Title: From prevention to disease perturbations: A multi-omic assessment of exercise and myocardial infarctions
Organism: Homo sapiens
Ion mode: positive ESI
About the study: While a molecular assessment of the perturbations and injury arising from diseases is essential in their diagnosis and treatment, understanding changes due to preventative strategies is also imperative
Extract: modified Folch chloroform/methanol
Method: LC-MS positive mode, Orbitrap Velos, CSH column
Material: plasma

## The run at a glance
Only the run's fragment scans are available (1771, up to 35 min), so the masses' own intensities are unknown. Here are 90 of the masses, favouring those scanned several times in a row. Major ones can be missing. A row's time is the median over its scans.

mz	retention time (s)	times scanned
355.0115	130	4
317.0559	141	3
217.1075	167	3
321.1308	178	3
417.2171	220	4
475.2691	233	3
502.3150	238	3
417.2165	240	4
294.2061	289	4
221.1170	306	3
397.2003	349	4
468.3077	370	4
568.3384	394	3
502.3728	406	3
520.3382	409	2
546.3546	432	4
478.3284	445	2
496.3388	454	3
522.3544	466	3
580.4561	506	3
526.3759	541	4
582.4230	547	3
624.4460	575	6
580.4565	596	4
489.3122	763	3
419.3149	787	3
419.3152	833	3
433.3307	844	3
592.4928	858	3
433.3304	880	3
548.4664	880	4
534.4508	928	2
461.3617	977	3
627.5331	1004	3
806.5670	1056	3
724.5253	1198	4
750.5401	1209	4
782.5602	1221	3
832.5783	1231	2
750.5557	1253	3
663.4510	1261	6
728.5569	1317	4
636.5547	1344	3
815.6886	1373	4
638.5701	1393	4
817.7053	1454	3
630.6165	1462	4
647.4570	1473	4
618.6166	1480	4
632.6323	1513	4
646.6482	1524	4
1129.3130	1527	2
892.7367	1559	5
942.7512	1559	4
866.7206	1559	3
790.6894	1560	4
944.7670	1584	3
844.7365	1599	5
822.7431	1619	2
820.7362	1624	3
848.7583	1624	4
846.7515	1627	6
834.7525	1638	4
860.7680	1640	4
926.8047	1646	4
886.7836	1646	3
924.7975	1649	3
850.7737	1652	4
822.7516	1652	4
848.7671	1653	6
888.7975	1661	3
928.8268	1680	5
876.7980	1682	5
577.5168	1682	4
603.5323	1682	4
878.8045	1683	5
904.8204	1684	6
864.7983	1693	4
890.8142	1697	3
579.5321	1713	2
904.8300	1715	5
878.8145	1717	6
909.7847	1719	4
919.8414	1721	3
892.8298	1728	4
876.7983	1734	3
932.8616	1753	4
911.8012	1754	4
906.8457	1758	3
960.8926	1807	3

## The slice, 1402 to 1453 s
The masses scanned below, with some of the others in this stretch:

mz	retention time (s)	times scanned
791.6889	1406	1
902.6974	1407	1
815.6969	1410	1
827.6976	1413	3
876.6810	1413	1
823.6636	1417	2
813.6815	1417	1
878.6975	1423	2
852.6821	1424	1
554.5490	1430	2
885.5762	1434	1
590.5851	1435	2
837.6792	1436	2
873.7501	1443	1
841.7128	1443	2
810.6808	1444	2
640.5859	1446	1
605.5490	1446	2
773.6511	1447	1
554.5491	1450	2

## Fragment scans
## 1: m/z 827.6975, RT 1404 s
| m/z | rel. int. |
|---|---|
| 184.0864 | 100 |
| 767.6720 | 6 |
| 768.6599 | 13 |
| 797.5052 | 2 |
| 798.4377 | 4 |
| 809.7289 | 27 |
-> A weak lead: SM 43:2;O2, C48H95N2O6P, [M+H]+. This scan alone may not settle the call. Confidence 0.68.
Peak assignments: 768.6599 C46H91NO5P+ (loss of C2H5NO)

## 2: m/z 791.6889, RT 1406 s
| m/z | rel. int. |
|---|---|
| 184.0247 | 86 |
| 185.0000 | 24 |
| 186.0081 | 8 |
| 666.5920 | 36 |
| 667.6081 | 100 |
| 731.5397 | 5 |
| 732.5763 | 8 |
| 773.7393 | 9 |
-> Best ion formula, uncertain: C45H94N2O6P+. The selected precursor is its M+2 isotope peak.

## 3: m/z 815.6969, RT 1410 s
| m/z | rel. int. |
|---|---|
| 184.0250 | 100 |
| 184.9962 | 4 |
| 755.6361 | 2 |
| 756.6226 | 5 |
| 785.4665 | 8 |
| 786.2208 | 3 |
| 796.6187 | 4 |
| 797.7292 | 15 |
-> Likely the lipid SM 42:1;O2 (C47H95N2O6P, [M+H]+). This scan alone may not settle the call. Confidence 0.74.

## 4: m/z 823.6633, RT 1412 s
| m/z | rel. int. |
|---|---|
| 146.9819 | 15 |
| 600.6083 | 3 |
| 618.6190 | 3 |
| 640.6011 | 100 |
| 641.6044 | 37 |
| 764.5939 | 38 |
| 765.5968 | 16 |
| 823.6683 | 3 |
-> Ion C46H93N2NaO6P+, likely [M+Na]+ of C46H93N2O6P; structure open. Confidence 0.89.
Peak assignments: 146.9819 C2H5NaO4P+; 764.5939 C43H84NNaO6P+ (loss of C3H9N); 823.6683 C46H93N2NaO6P+ (precursor)

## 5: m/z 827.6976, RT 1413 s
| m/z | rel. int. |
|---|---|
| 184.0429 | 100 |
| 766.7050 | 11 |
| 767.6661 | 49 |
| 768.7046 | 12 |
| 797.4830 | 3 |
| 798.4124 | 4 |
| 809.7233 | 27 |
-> Best ion formula, uncertain: C48H96N2O6P+. Confidence 0.51.
Peak assignments: 767.6661 C47H92O5P+ (loss of CH4N2O)

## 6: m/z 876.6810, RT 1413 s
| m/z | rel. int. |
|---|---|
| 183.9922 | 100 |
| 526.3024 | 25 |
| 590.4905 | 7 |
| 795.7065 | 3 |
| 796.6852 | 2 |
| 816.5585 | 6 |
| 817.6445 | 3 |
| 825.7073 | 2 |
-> Best ion formula, uncertain: C52H95NO7P+. This scan alone may not settle the call. Confidence 0.87.
Peak assignments: 183.9922 C7H5O4P+•; 590.4905 C33H69NO5P+

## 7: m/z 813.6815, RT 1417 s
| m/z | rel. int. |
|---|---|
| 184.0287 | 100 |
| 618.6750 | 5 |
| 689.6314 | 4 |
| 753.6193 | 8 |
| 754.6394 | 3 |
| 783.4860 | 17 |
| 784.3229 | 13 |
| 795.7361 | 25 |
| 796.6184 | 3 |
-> A weak lead: SM 42:2;O2, C47H93N2O6P, [M+H]+. This scan alone may not settle the call. Confidence 0.69.
Peak assignments: 184.0287 C8H9O3P+•; 689.6314 C40H86N2O4P+

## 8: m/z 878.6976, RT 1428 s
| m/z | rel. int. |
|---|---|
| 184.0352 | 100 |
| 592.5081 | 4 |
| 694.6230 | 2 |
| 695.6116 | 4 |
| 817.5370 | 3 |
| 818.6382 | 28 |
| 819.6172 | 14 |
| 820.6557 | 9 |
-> Best ion formula, uncertain: C52H97NO7P+. This scan alone may not settle the call.

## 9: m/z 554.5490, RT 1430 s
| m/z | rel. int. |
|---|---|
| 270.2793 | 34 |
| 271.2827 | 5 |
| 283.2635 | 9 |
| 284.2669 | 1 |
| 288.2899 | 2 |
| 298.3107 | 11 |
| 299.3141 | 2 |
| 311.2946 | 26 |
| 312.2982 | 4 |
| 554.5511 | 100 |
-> Best ion formula, uncertain: C35H72NO3+. This scan alone may not settle the call. Confidence 0.80.
Peak assignments: 270.2793 C17H36NO+; 283.2635 C18H35O2+; 288.2899 C17H38NO2+; 298.3107 C19H40NO+; 311.2946 C20H39O2+; 554.5511 C35H72NO3+ (precursor)

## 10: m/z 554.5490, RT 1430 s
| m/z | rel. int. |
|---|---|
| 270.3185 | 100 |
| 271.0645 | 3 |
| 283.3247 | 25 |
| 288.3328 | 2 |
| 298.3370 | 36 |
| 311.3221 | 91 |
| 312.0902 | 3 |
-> Best ion formula, uncertain: C35H72NO3+. This scan alone may not settle the call.

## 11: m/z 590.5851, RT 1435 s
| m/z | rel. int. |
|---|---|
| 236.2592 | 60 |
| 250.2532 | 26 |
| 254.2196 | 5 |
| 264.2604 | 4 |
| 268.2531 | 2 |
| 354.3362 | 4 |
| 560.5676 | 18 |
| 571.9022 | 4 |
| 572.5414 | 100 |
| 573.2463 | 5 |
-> Best ion formula, uncertain: C39H76NO2+. Some main peaks are unassigned, so the spectrum may be mixed.

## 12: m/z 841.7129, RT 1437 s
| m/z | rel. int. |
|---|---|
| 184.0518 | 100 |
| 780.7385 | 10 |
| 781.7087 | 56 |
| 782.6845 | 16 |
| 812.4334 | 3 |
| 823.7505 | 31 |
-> Likely the lipid SM 44:2;O2 (C49H97N2O6P, [M+H]+). This scan alone may not settle the call. Confidence 0.76.

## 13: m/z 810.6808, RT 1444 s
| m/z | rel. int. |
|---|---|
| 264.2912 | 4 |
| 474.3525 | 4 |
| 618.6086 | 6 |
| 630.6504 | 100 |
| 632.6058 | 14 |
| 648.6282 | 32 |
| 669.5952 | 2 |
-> Ion formula C48H92NO8+; adduct and structure open. This scan alone may not settle the call.

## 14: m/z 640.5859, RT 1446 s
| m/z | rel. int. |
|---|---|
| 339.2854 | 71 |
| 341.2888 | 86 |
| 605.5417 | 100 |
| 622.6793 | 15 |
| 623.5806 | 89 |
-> Ion formula C39H78NO5+; adduct and structure open.

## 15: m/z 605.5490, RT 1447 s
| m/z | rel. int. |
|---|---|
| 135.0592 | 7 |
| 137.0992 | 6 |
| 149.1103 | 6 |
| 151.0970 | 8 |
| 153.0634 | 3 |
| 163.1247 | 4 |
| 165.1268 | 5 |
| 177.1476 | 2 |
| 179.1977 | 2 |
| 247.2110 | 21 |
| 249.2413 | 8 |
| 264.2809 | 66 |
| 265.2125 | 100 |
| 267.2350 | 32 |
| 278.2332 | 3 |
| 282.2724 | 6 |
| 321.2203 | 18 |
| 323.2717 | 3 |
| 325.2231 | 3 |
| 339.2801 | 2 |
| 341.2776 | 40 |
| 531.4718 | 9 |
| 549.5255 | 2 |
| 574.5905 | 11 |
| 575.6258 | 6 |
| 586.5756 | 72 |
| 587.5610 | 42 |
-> Best ion formula, uncertain: C39H73O4+. Some main peaks are unassigned, so the spectrum may be mixed.

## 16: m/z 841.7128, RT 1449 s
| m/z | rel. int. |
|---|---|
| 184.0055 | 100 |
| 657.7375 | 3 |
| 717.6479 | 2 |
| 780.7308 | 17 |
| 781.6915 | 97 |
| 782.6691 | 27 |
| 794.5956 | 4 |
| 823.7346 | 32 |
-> Best ion formula, uncertain: C49H98N2O6P+. This scan alone may not settle the call.

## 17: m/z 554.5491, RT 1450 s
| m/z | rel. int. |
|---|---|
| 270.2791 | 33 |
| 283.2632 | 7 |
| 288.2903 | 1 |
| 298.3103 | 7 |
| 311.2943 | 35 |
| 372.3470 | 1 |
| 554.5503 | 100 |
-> Best ion formula, uncertain: C35H72NO3+. This scan alone may not settle the call. Confidence 0.89.
Peak assignments: 270.2791 C17H36NO+; 283.2632 C18H35O2+; 298.3103 C19H40NO+; 311.2943 C20H39O2+; 554.5503 C35H72NO3+ (precursor)

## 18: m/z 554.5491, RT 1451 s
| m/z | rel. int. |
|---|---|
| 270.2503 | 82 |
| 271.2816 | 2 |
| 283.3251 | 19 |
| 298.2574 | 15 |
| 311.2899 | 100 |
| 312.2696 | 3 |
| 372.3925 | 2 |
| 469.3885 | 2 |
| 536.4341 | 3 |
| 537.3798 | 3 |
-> Best ion formula, uncertain: C35H72NO3+. This scan alone may not settle the call.

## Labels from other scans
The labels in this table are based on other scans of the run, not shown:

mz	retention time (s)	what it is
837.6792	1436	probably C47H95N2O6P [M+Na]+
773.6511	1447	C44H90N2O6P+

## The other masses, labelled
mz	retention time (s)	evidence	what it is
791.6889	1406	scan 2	perhaps an isotope peak of C45H94N2O6P+
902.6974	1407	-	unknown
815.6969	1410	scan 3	likely SM 42:1;O2, C47H95N2O6P [M+H]+
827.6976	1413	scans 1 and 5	tentatively SM 43:2;O2, C48H95N2O6P [M+H]+
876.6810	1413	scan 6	tentatively C52H95NO7P+
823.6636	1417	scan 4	probably C46H93N2O6P [M+Na]+
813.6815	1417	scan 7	tentatively SM 42:2;O2, C47H93N2O6P [M+H]+
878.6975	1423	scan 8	tentatively C52H97NO7P+
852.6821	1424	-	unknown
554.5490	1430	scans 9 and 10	tentatively C35H72NO3+
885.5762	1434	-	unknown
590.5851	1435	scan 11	tentatively C39H76NO2+ (the spectrum may be mixed)
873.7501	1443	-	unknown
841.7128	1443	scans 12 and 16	likely SM 44:2;O2, C49H97N2O6P [M+H]+
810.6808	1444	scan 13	probably C48H92NO8+
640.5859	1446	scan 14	probably C39H78NO5+
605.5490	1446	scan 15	tentatively C39H73O4+ (the spectrum may be mixed)
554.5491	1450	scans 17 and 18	tentatively C35H72NO3+